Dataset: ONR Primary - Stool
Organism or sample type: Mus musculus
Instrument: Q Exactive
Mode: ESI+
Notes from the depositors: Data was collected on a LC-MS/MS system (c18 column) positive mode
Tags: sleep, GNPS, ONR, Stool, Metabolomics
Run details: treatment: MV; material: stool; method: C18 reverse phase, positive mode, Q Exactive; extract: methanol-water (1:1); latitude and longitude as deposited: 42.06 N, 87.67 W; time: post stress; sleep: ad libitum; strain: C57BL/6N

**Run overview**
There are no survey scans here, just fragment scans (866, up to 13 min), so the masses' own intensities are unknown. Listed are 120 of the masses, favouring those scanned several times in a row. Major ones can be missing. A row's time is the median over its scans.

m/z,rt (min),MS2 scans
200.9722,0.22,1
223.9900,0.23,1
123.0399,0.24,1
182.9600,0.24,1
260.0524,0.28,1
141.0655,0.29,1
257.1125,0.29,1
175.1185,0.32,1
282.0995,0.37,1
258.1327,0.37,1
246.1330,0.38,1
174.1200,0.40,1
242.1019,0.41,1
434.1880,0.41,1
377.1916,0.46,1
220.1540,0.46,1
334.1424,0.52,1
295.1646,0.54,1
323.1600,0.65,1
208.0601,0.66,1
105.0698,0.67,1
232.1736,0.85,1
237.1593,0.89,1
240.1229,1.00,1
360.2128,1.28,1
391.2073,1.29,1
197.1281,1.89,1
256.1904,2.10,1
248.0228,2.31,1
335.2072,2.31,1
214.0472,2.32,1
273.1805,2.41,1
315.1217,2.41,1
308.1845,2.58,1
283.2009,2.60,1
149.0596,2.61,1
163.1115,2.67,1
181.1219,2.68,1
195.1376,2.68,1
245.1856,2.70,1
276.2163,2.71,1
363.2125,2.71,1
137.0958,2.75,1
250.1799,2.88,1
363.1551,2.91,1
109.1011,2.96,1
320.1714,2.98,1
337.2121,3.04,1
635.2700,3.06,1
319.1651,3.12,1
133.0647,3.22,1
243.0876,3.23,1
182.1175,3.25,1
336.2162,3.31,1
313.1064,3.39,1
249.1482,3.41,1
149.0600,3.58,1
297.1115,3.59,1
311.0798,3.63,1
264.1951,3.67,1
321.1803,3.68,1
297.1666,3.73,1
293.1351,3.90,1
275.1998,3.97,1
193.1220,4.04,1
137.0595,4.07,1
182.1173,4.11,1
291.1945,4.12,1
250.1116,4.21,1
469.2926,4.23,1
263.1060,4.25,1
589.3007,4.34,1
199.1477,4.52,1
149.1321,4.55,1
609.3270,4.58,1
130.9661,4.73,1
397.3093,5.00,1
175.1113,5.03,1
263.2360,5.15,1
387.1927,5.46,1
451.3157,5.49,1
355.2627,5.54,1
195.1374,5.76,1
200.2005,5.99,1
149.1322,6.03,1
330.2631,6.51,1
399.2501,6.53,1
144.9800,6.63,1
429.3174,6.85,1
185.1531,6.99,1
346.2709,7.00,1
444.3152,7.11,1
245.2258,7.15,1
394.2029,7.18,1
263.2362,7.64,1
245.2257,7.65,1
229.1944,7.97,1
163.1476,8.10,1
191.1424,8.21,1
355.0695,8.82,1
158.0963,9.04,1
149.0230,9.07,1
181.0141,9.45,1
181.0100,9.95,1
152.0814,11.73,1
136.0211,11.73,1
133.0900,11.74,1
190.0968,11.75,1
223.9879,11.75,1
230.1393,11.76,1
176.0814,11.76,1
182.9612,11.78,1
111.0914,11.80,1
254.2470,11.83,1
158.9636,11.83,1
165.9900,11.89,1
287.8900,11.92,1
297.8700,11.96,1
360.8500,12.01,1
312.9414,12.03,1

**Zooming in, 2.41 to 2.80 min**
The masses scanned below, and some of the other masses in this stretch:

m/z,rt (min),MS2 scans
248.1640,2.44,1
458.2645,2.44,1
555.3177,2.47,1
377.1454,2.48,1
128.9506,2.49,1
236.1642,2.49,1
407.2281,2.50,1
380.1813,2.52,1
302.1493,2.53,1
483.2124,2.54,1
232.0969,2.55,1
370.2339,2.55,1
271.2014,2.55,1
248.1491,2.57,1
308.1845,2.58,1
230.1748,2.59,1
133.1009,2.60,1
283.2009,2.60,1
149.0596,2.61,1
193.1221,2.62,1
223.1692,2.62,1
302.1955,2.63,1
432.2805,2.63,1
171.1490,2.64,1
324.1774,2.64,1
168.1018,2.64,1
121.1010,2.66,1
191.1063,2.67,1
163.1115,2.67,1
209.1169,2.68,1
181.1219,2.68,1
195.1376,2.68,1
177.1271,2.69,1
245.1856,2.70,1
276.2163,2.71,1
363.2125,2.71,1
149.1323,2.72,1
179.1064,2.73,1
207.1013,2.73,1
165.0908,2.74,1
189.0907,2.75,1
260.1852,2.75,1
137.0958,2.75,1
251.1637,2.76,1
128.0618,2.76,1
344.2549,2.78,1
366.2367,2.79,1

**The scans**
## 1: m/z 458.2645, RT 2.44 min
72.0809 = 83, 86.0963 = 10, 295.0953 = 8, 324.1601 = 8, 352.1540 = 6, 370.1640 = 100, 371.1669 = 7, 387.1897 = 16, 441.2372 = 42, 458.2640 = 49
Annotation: Likely formula C25H35N3O5 ([M+H]+, ion C25H36N3O5+). Confidence 0.84. Class: Phenols. A better scan would help confirm this.
Fragment ions:
  m/z 72.0809 C4H10N+
  m/z 86.0963 C5H12N+
  m/z 324.1601 C20H22NO3+
  m/z 370.1640 C21H24NO5+ (C4H12N2 lost)
  m/z 387.1897 C21H27N2O5+ (C4H9N lost)
  m/z 441.2372 C25H33N2O5+ (NH3 lost)
  m/z 458.2640 precursor
Structure candidates for C25H35N3O5 [M+H]+, most likely first:
  NCCCCN(CCCNC(=O)CCc1ccc(O)cc1)C(=O)CCc1ccc(O)c(O)c1 (in silico) (0.08)
  NCCCCN(CCCNC(=O)CCc1ccc(O)c(O)c1)C(=O)CCc1ccc(O)cc1 (in silico) (0.05)
  not listed (0.87)

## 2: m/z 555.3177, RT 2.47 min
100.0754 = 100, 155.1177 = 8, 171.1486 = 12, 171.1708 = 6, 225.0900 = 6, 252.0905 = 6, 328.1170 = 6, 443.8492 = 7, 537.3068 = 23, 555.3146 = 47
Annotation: Tentative composition C30H43N4O6+. A better scan would help confirm this. Confidence 0.68.
Fragment ions:
  m/z 100.0754 C5H10NO+
  m/z 155.1177 C8H15N2O+
  m/z 171.1486 C9H19N2O+
  m/z 225.0900 C15H13O2+
  m/z 328.1170 C18H18NO5+
  m/z 537.3068 C30H41N4O5+ (H2O lost)
  m/z 555.3146 precursor

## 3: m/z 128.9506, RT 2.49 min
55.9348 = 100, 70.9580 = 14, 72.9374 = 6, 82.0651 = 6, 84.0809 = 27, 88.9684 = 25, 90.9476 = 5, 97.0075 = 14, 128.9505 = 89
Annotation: Likely inorganic or metal-containing ion. Confidence 0.80.

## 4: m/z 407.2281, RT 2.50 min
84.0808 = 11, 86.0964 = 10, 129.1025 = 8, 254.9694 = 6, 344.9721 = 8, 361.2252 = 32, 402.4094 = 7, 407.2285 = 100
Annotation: Small ions: 129.1025 C6H13N2O+, 86.0964 C5H12N+, 84.0808 C5H10N+. No confident formula. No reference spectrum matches.

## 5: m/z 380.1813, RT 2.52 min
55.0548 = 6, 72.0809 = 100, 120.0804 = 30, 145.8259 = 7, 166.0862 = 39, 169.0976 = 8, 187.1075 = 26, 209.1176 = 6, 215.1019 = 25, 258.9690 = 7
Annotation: Tentatively Val-Asp-Phe, CC(C)C(N)C(=O)NC(CC(=O)O)C(=O)NC(Cc1ccccc1)C(=O)O or a related isomer (C18H25N3O6, [M+H]+). Confidence 0.55. Class: Polypeptides.
Fragment ions:
  m/z 55.0548 C4H7+
  m/z 72.0809 C4H10N+
  m/z 120.0804 C8H10N+
  m/z 166.0862 C9H12NO2+
  m/z 169.0976 C8H13N2O2+
  m/z 187.1075 C8H15N2O3+
  m/z 209.1176 C12H17O3+
  m/z 215.1019 C9H15N2O4+

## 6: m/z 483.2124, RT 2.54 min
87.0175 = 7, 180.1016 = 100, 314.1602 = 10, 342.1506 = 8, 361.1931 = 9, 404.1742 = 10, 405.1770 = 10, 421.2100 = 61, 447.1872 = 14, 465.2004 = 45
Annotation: Likely formula C26H30N2O7 ([M+H]+, ion C26H31N2O7+). Confidence 0.88.
Fragment ions:
  m/z 180.1016 C10H14NO2+
  m/z 314.1602 C15H24NO6+
  m/z 405.1770 C21H27NO7+•
  m/z 421.2100 C25H29N2O4+ (CH2O3 lost)
  m/z 465.2004 C26H29N2O6+ (H2O lost)

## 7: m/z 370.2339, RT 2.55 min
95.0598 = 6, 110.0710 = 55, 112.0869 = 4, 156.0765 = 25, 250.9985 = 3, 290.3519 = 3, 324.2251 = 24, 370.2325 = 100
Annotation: Tentative composition C18H32N3O5+. Confidence 0.84. Class: Carboxylic acids and derivatives.
Fragment ions:
  m/z 95.0598 C5H7N2+
  m/z 110.0710 C5H8N3+
  m/z 112.0869 C5H10N3+
  m/z 156.0765 C6H10N3O2+
  m/z 370.2325 precursor

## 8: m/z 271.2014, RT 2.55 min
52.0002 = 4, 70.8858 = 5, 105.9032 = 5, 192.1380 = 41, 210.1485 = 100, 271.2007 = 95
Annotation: Tentative composition C14H27N2O3+. Confidence 0.50.
Fragment ions:
  m/z 192.1380 C12H18NO+
  m/z 210.1485 C12H20NO2+ (C2H7NO lost)
  m/z 271.2007 precursor

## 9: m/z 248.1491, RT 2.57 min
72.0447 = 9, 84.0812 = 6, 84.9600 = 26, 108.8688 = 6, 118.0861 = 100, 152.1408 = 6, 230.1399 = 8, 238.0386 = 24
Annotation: Tentative composition C11H22NO5+. Confidence 0.71.
Fragment ions:
  m/z 72.0447 C3H6NO+
  m/z 84.0812 C5H10N+
  m/z 118.0861 C5H12NO2+

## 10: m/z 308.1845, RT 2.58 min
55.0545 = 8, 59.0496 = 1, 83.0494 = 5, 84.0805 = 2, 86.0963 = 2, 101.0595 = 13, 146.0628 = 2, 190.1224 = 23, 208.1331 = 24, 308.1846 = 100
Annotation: Tentative composition C17H26NO4+. Confidence 0.77.
Fragment ions:
  m/z 55.0545 C4H7+
  m/z 59.0496 C3H7O+
  m/z 83.0494 C5H7O+
  m/z 84.0805 C5H10N+
  m/z 86.0963 C5H12N+
  m/z 101.0595 C5H9O2+
  m/z 190.1224 C12H16NO+
  m/z 208.1331 C12H18NO2+
  m/z 308.1846 precursor

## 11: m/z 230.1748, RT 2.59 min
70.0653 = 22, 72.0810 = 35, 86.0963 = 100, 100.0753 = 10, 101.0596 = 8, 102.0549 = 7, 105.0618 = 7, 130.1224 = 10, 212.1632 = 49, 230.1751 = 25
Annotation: Ion formula C12H24NO3+; adduct and structure open. Confidence 0.99.
Fragment ions:
  m/z 70.0653 C4H8N+
  m/z 72.0810 C4H10N+
  m/z 86.0963 C5H12N+
  m/z 100.0753 C5H10NO+
  m/z 101.0596 C5H9O2+
  m/z 102.0549 C4H8NO2+
  m/z 130.1224 C7H16NO+
  m/z 230.1751 precursor

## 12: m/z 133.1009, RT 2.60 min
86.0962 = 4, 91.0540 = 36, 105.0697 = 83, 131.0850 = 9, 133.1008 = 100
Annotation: Ion formula C10H13+; adduct and structure open. Confidence 1.00.
Fragment ions:
  m/z 91.0540 C7H7+ (C3H6 lost)
  m/z 105.0697 C8H9+ (C2H4 lost)
  m/z 133.1008 precursor

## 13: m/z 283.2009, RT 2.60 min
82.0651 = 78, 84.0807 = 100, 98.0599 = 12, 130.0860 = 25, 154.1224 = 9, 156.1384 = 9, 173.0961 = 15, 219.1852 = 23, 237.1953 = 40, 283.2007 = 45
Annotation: Ion formula C15H27N2O3+; adduct and structure open. Confidence 0.96. Class: Carboxylic acids and derivatives.
Fragment ions:
  m/z 82.0651 C5H8N+
  m/z 84.0807 C5H10N+
  m/z 98.0599 C5H8NO+
  m/z 130.0860 C6H12NO2+
  m/z 154.1224 C9H16NO+
  m/z 156.1384 C9H18NO+
  m/z 173.0961 C12H13O+
  m/z 219.1852 C14H23N2+ (CH2O2 + H2O lost)
  m/z 237.1953 C14H25N2O+ (CH2O2 lost)
  m/z 283.2007 precursor

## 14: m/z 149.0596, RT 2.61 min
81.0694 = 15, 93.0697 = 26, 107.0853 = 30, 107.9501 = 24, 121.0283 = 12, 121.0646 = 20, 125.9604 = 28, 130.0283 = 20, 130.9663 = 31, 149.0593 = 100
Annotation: Tentative composition C9H9O2+. Possibly formed in the source.

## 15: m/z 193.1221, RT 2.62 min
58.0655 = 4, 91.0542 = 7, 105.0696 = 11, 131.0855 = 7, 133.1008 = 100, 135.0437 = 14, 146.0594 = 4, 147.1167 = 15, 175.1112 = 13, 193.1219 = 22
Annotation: Ion formula C12H17O2+; adduct and structure open. Confidence 1.00.
Fragment ions:
  m/z 91.0542 C7H7+
  m/z 105.0696 C8H9+ (C4H8O2 lost)
  m/z 131.0855 C10H11+ (C2H6O2 lost)
  m/z 133.1008 C10H13+ (C2H4O2 lost)
  m/z 135.0437 C8H7O2+ (C4H10 lost)
  m/z 147.1167 C11H15+ (CH2O2 lost)
  m/z 175.1112 C12H15O+ (H2O lost)
  m/z 193.1219 precursor

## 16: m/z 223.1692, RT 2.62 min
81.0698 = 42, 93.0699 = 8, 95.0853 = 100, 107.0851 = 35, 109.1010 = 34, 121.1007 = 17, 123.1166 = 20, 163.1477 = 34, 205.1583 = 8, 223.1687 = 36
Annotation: Ion formula C14H23O2+; adduct and structure open. Confidence 1.00.
Fragment ions:
  m/z 81.0698 C6H9+
  m/z 93.0699 C7H9+
  m/z 95.0853 C7H11+
  m/z 107.0851 C8H11+
  m/z 109.1010 C8H13+
  m/z 121.1007 C9H13+
  m/z 123.1166 C9H15+
  m/z 163.1477 C12H19+ (C2H4O2 lost)
  m/z 205.1583 C14H21O+ (H2O lost)
  m/z 223.1687 precursor

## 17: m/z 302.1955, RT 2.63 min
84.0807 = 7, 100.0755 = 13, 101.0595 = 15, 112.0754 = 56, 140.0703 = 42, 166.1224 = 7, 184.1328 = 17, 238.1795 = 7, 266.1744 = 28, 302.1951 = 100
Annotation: Likely formula C15H27NO5 ([M+H]+, ion C15H28NO5+). Confidence 0.92.
Fragment ions:
  m/z 84.0807 C5H10N+
  m/z 100.0755 C5H10NO+
  m/z 101.0595 C5H9O2+
  m/z 112.0754 C6H10NO+
  m/z 140.0703 C7H10NO2+
  m/z 166.1224 C10H16NO+
  m/z 184.1328 C10H18NO2+
  m/z 238.1795 C14H24NO2+ (CH2O2 + H2O lost)
  m/z 266.1744 C15H24NO3+ (2 H2O lost)
  m/z 302.1951 precursor

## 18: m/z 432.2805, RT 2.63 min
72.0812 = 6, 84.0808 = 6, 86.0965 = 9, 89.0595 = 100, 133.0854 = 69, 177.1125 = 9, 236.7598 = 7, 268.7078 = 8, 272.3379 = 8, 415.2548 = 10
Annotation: Likely Nonaethylene glycol, OCCOCCOCCOCCOCCOCCOCCOCCOCCO (C18H38O10, [M+NH4]+). Confidence 0.85. Class: Organooxygen compounds.
Fragment ions:
  m/z 89.0595 C4H9O2+ from *CCOCCO
  m/z 133.0854 C6H13O3+ from *CCOCCOCCO
  m/z 177.1125 C8H17O4+ from *CCOCCOCCOCCO
  m/z 415.2548 C18H39O10+ (NH3 lost)
Structure candidates for C18H38O10 [M+NH4]+, most likely first:
  Nonaethylene glycol, OCCOCCOCCOCCOCCOCCOCCOCCOCCO (0.85)
  not listed (0.15)

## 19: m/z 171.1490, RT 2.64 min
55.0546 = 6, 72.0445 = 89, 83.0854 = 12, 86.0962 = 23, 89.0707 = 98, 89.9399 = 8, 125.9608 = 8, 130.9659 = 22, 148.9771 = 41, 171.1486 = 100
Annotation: [M+H]+ of C9H18N2O; best candidate, uncertain: 3-Cyclohexyl-1,1-dimethylurea, CN(C)C(=O)NC1CCCCC1. Confidence 0.57.
Fragment ions:
  m/z 55.0546 C4H7+
  m/z 72.0445 C3H6NO+ (C6H13N lost)
  m/z 83.0854 C6H11+ (C3H8N2O lost)
  m/z 86.0962 C5H12N+ (C4H7NO lost)
  m/z 89.0707 C3H9N2O+ (C6H10 lost)
  m/z 171.1486 precursor
Structure candidates for C9H18N2O [M+H]+, most likely first:
  3-Cyclohexyl-1,1-dimethylurea, CN(C)C(=O)NC1CCCCC1 (0.57)
  not listed (0.43)

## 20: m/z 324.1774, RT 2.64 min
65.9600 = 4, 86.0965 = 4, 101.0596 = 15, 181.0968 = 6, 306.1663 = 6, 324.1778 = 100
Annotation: Comes out with scan 17, and the two masses fit one molecule, C15H27NO5, as [M+H]+ there and [M+Na]+ here. That would make the ion C15H27NNaO5+.
Fragment ions:
  m/z 86.0965 C5H12N+
  m/z 101.0596 C5H9O2+
  m/z 306.1663 C15H25NNaO4+ (H2O lost)
  m/z 324.1778 precursor

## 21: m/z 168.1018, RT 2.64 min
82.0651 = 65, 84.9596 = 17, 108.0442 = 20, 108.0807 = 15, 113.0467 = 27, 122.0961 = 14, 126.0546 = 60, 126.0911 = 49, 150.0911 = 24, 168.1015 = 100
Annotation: Ion formula C9H14NO2+; adduct and structure open. Confidence 0.92.
Fragment ions:
  m/z 82.0651 C5H8N+ (C4H6O2 lost)
  m/z 108.0442 C6H6NO+ (C3H8O lost)
  m/z 108.0807 C7H10N+ (C2H4O2 lost)
  m/z 122.0961 C8H12N+ (CH2O2 lost)
  m/z 126.0546 C6H8NO2+ (C3H6 lost)
  m/z 126.0911 C7H12NO+ (C2H2O lost)
  m/z 150.0911 C9H12NO+ (H2O lost)
  m/z 168.1015 precursor

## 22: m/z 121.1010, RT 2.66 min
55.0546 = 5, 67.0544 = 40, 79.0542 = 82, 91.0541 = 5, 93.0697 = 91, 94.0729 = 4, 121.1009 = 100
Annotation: Ion formula C9H13+; adduct and structure open. Confidence 1.00.
Fragment ions:
  m/z 55.0546 C4H7+ (C5H6 lost)
  m/z 67.0544 C5H7+ (C4H6 lost)
  m/z 79.0542 C6H7+ (C3H6 lost)
  m/z 91.0541 C7H7+ (C2H6 lost)
  m/z 93.0697 C7H9+ (C2H4 lost)
  m/z 121.1009 precursor

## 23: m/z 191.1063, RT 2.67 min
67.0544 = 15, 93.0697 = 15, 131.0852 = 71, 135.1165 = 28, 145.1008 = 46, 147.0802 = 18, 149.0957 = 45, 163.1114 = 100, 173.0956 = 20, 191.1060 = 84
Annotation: Ion formula C12H15O2+; adduct and structure open. Possibly formed in the source. Confidence 1.00.
Fragment ions:
  m/z 67.0544 C5H7+
  m/z 93.0697 C7H9+ (C5H6O2 lost)
  m/z 131.0852 C10H11+ (C2H4O2 lost)
  m/z 135.1165 C10H15+ (C2O2 lost)
  m/z 145.1008 C11H13+ (CH2O2 lost)
  m/z 147.0802 C10H11O+ (C2H4O lost)
  m/z 149.0957 C10H13O+ (C2H2O lost)
  m/z 163.1114 C11H15O+ (CO lost)
  m/z 173.0956 C12H13O+ (H2O lost)
  m/z 191.1060 precursor

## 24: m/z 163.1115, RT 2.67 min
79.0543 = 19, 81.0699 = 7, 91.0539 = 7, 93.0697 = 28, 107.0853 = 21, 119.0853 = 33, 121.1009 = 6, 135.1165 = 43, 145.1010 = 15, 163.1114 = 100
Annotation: Ion formula C11H15O+; adduct and structure open. Confidence 1.00.
Fragment ions:
  m/z 79.0543 C6H7+ (C5H8O lost)
  m/z 81.0699 C6H9+ (C5H6O lost)
  m/z 91.0539 C7H7+ (C4H8O lost)
  m/z 93.0697 C7H9+ (C4H6O lost)
  m/z 107.0853 C8H11+ (C3H4O lost)
  m/z 119.0853 C9H11+ (C2H4O lost)
  m/z 121.1009 C9H13+ (C2H2O lost)
  m/z 135.1165 C10H15+ (CO lost)
  m/z 145.1010 C11H13+ (H2O lost)
  m/z 163.1114 precursor

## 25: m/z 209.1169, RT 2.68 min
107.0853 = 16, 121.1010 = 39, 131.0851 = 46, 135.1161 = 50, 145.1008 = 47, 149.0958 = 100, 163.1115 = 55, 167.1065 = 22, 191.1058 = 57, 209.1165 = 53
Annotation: Ion formula C12H17O3+; adduct and structure open. Confidence 1.00.
Fragment ions:
  m/z 107.0853 C8H11+
  m/z 121.1010 C9H13+ (C3H4O3 lost)
  m/z 131.0851 C10H11+ (C2H6O3 lost)
  m/z 135.1161 C10H15+ (C2H2O3 lost)
  m/z 145.1008 C11H13+ (CH2O2 + H2O lost)
  m/z 149.0958 C10H13O+ (C2H4O2 lost)
  m/z 163.1115 C11H15O+ (CH2O2 lost)
  m/z 167.1065 C10H15O2+ (C2H2O lost)
  m/z 191.1058 C12H15O2+ (H2O lost)
  m/z 209.1165 precursor

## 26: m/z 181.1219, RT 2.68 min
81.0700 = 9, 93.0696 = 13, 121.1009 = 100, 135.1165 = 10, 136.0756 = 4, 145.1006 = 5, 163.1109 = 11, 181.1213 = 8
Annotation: Ion formula C11H17O2+; adduct and structure open. Possibly formed in the source. Confidence 1.00.
Fragment ions:
  m/z 81.0700 C6H9+
  m/z 93.0696 C7H9+ (C4H8O2 lost)
  m/z 121.1009 C9H13+ (C2H4O2 lost)
  m/z 135.1165 C10H15+ (CH2O2 lost)
  m/z 145.1006 C11H13+ (2 H2O lost)
  m/z 163.1109 C11H15O+ (H2O lost)
  m/z 181.1213 precursor

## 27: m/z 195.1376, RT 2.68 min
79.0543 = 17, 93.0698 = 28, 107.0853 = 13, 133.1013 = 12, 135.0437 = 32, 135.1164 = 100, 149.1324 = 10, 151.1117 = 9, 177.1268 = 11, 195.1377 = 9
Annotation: Ion formula C12H19O2+; adduct and structure open. Confidence 1.00.
Fragment ions:
  m/z 79.0543 C6H7+
  m/z 93.0698 C7H9+
  m/z 107.0853 C8H11+ (C4H8O2 lost)
  m/z 133.1013 C10H13+ (C2H6O2 lost)
  m/z 135.1164 C10H15+ (C2H4O2 lost)
  m/z 149.1324 C11H17+ (CH2O2 lost)
  m/z 151.1117 C10H15O+ (C2H4O lost)
  m/z 177.1268 C12H17O+ (H2O lost)
  m/z 195.1377 precursor

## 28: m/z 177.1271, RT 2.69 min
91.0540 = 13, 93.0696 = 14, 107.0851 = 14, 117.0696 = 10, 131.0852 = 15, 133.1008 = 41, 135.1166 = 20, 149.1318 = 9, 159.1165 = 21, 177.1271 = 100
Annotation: Ion formula C12H17O+; adduct and structure open. Confidence 1.00.
Fragment ions:
  m/z 91.0540 C7H7+ (C5H10O lost)
  m/z 93.0696 C7H9+ (C5H8O lost)
  m/z 107.0851 C8H11+ (C4H6O lost)
  m/z 117.0696 C9H9+ (C3H8O lost)
  m/z 131.0852 C10H11+ (C2H6O lost)
  m/z 133.1008 C10H13+ (C2H4O lost)
  m/z 135.1166 C10H15+ (C2H2O lost)
  m/z 149.1318 C11H17+ (CO lost)
  m/z 159.1165 C12H15+ (H2O lost)
  m/z 177.1271 precursor

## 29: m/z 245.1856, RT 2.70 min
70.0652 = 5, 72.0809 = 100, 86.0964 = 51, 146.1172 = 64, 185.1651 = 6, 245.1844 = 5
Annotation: Likely formula C12H24N2O3 ([M+H]+, ion C12H25N2O3+). Confidence 0.99. Class: Carboxylic acids and derivatives.
Fragment ions:
  m/z 70.0652 C4H8N+
  m/z 72.0809 C4H10N+
  m/z 86.0964 C5H12N+
  m/z 146.1172 C7H16NO2+ (C5H9NO lost)
  m/z 185.1651 C10H21N2O+ (C2H4O2 lost)
  m/z 245.1844 precursor

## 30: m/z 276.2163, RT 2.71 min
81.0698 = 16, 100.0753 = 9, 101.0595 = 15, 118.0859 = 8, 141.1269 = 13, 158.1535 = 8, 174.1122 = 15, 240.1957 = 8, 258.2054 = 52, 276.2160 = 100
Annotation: Likely formula C14H29NO4 ([M+H]+, ion C14H30NO4+). Confidence 0.95.
Fragment ions:
  m/z 81.0698 C6H9+
  m/z 100.0753 C5H10NO+
  m/z 101.0595 C5H9O2+
  m/z 118.0859 C5H12NO2+
  m/z 141.1269 C9H17O+
  m/z 158.1535 C9H20NO+
  m/z 174.1122 C8H16NO3+
  m/z 240.1957 C14H26NO2+ (2 H2O lost)
  m/z 258.2054 C14H28NO3+ (H2O lost)
  m/z 276.2160 precursor

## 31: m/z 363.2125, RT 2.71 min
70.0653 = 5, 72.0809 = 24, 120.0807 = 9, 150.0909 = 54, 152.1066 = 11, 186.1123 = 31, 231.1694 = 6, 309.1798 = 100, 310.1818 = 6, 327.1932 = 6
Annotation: Likely formula C16H30N2O7 ([M+H]+, ion C16H31N2O7+). A better scan would help confirm this. Confidence 0.80.
Fragment ions:
  m/z 70.0653 C4H8N+
  m/z 72.0809 C4H10N+
  m/z 120.0807 C8H10N+
  m/z 150.0909 C9H12NO+
  m/z 152.1066 C9H14NO+
  m/z 186.1123 C9H16NO3+
  m/z 231.1694 C11H23N2O3+
  m/z 309.1798 C16H25N2O4+ (3 H2O lost)

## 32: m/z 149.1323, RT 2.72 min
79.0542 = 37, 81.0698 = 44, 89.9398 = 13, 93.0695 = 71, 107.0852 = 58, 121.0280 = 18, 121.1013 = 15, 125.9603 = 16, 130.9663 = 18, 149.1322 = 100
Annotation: Ion formula C11H17+; adduct and structure open. Confidence 1.00.
Fragment ions:
  m/z 79.0542 C6H7+ (C5H10 lost)
  m/z 81.0698 C6H9+ (C5H8 lost)
  m/z 93.0695 C7H9+ (C4H8 lost)
  m/z 107.0852 C8H11+ (C3H6 lost)
  m/z 121.1013 C9H13+ (C2H4 lost)
  m/z 149.1322 precursor

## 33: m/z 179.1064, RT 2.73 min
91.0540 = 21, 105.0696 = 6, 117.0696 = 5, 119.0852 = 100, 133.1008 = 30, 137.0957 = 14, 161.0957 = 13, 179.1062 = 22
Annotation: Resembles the [M+H-H2O]+ spectrum of 3-hydroxy-4,6-nonadienoic acid (CCC=CC=CC(O)CC(=O)O, m/z 153.0910); the precursor differs by +C2H2. That gives C11H15O2+. Reads as C2H2 more (two carbons and a double bond). The scaffold is a hypothesis.
Fragment ions:
  m/z 91.0540 C7H7+ (C4H8O2 lost)
  m/z 105.0696 C8H9+ (C3H6O2 lost)
  m/z 117.0696 C9H9+ (C2H6O2 lost)
  m/z 119.0852 C9H11+ (C2H4O2 lost)
  m/z 133.1008 C10H13+ (CH2O2 lost)
  m/z 137.0957 C9H13O+ (C2H2O lost)
  m/z 161.0957 C11H13O+ (H2O lost)
  m/z 179.1062 precursor

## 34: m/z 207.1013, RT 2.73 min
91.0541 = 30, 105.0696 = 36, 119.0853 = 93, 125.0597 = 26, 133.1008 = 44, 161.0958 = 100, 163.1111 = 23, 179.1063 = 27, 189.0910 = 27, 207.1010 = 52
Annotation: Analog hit: 2-Methyl-3-methoxy-4-phenylbutyric acid | COC(Cc1ccccc1)C(C)C(=O)O | [M+H]+ | delta -2.0157 | -H2. That gives C12H14O3 ([M+H]+). Treat the relationship as a lead only.
Fragment ions:
  m/z 91.0541 C7H7+
  m/z 105.0696 C8H9+
  m/z 119.0853 C9H11+ (C3H4O3 lost)
  m/z 133.1008 C10H13+ (C2H2O3 lost)
  m/z 161.0958 C11H13O+ (CH2O2 lost)
  m/z 163.1111 C11H15O+ (CO2 lost)
  m/z 179.1063 C11H15O2+ (CO lost)
  m/z 189.0910 C12H13O2+ (H2O lost)
  m/z 207.1010 precursor

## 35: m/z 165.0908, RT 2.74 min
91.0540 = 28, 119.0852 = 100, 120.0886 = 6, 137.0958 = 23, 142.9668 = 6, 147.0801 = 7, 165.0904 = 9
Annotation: Ion formula C10H13O2+; adduct and structure open. Possibly formed in the source. Confidence 1.00.
Fragment ions:
  m/z 91.0540 C7H7+ (C3H6O2 lost)
  m/z 119.0852 C9H11+ (CH2O2 lost)
  m/z 137.0958 C9H13O+ (CO lost)
  m/z 147.0801 C10H11O+ (H2O lost)
  m/z 165.0904 precursor

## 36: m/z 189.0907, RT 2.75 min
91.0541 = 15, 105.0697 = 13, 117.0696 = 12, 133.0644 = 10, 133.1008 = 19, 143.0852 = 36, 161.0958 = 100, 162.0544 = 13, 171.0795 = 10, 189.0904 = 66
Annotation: Comes out with scan 34, and together they fit one molecule, C12H14O3, as [M+H]+ there and [M+H-H2O]+ here. That would make the ion C12H13O2+.
Fragment ions:
  m/z 91.0541 C7H7+ (C5H6O2 lost)
  m/z 105.0697 C8H9+ (C4H4O2 lost)
  m/z 117.0696 C9H9+ (C3H4O2 lost)
  m/z 133.0644 C9H9O+ (C3H4O lost)
  m/z 133.1008 C10H13+ (C2O2 lost)
  m/z 143.0852 C11H11+ (CH2O2 lost)
  m/z 161.0958 C11H13O+ (CO lost)
  m/z 171.0795 C12H11O+ (H2O lost)
  m/z 189.0904 precursor

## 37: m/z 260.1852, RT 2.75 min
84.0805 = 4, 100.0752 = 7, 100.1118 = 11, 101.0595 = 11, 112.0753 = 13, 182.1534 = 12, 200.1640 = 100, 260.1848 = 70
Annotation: Ion formula C13H26NO4+; adduct and structure open. Confidence 0.99.
Fragment ions:
  m/z 84.0805 C5H10N+
  m/z 100.0752 C5H10NO+
  m/z 100.1118 C6H14N+
  m/z 101.0595 C5H9O2+
  m/z 112.0753 C6H10NO+
  m/z 182.1534 C11H20NO+ (C2H6O3 lost)
  m/z 200.1640 C11H22NO2+ (C2H4O2 lost)
  m/z 260.1848 precursor

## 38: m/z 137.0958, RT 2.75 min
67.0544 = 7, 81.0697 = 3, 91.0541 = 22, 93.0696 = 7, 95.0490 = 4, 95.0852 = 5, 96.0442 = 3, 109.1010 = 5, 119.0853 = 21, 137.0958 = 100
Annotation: Ion formula C9H13O+; adduct and structure open. Confidence 1.00.
Fragment ions:
  m/z 67.0544 C5H7+ (C4H6O lost)
  m/z 81.0697 C6H9+ (C3H4O lost)
  m/z 91.0541 C7H7+ (C2H6O lost)
  m/z 93.0696 C7H9+ (C2H4O lost)
  m/z 95.0490 C6H7O+ (C3H6 lost)
  m/z 95.0852 C7H11+ (C2H2O lost)
  m/z 109.1010 C8H13+ (CO lost)
  m/z 119.0853 C9H11+ (H2O lost)
  m/z 137.0958 precursor

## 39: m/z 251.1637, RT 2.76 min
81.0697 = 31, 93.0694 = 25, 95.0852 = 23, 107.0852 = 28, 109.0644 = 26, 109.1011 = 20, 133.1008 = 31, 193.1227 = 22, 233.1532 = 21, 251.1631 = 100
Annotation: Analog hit: Dihydroartemisinin | CC1CCC2C(C)C(O)OC3OC4(C)CCC1C32OO4 | [M+H-2H2O]+ | delta +2.0157 | +H2. Ion formula C15H23O3+. Treat the relationship as a lead only.
Fragment ions:
  m/z 81.0697 C6H9+
  m/z 93.0694 C7H9+
  m/z 95.0852 C7H11+
  m/z 107.0852 C8H11+
  m/z 109.0644 C7H9O+
  m/z 109.1011 C8H13+
  m/z 133.1008 C10H13+
  m/z 193.1227 C12H17O2+ (C3H6O lost)
  m/z 233.1532 C15H21O2+ (H2O lost)
  m/z 251.1631 precursor

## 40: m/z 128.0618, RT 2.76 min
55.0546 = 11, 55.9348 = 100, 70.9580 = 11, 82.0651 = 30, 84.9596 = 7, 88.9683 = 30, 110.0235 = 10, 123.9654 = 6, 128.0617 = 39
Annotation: Likely inorganic or metal-containing ion. A better scan would help confirm this. Confidence 0.78.

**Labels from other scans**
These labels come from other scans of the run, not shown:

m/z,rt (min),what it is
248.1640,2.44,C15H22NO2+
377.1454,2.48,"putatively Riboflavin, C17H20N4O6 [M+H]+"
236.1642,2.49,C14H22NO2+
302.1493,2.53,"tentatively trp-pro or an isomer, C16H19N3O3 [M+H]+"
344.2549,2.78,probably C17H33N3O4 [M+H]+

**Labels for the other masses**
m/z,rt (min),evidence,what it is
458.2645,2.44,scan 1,probably C25H35N3O5 [M+H]+
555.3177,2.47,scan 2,tentatively C30H43N4O6+
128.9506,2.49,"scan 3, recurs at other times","probably an inorganic or metal-containing ion (perhaps background, or a peak's tail)"
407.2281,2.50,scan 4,unassigned
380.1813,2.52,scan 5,"tentatively Val-Asp-Phe or an isomer, C18H25N3O6 [M+H]+"
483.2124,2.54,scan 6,probably C26H30N2O7 [M+H]+
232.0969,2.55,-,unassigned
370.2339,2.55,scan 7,tentatively C18H32N3O5+
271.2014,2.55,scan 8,tentatively C14H27N2O3+
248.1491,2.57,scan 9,tentatively C11H22NO5+
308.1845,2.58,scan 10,tentatively C17H26NO4+
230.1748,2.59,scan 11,C12H24NO3+
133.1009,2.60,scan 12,C10H13+
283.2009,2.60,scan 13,C15H27N2O3+
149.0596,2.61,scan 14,tentatively C9H9O2+
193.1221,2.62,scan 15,C12H17O2+
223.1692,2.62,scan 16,C14H23O2+
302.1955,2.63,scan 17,probably C15H27NO5 [M+H]+
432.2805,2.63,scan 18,"likely Nonaethylene glycol, C18H38O10 [M+NH4]+, usually a lab contaminant"
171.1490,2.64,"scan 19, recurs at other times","tentatively 3-Cyclohexyl-1,1-dimethylurea, C9H18N2O [M+H]+ (perhaps background, or a peak's tail)"
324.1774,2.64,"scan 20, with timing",probably [M+Na]+ of the molecule that gives 302.1955 (C15H27NO5)
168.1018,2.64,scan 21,C9H14NO2+
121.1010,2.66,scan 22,C9H13+
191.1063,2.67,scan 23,C12H15O2+
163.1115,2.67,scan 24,C11H15O+
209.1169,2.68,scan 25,C12H17O3+
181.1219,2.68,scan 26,C11H17O2+
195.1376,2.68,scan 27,C12H19O2+
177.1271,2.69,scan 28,C12H17O+
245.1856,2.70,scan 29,probably C12H24N2O3 [M+H]+
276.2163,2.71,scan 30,probably C14H29NO4 [M+H]+
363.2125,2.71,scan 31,probably C16H30N2O7 [M+H]+
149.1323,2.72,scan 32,C11H17+
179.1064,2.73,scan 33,C11H15O2+
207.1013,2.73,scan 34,probably C12H14O3 [M+H]+
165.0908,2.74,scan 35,C10H13O2+
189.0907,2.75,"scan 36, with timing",probably [M+H-H2O]+ of the molecule that gives 207.1013 (C12H14O3)
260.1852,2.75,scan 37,C13H26NO4+
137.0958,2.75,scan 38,C9H13O+
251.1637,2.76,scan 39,C15H23O3+
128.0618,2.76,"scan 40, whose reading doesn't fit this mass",unassigned
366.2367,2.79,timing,probably [M+Na]+ of the molecule that gives 344.2549 (C17H33N3O4)

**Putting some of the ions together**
- At 2.63 min, 2 masses probably come from one molecule, C15H27NO5: 302.1955 [M+H]+ and 324.1774 [M+Na]+.
- At 2.73 min, 2 masses probably come from one molecule, C12H14O3: 207.1013 [M+H]+ and 189.0907 [M+H-H2O]+.
- At 2.78 min, 2 masses probably come from one molecule, C17H33N3O4: 344.2549 [M+H]+ and 366.2367 [M+Na]+.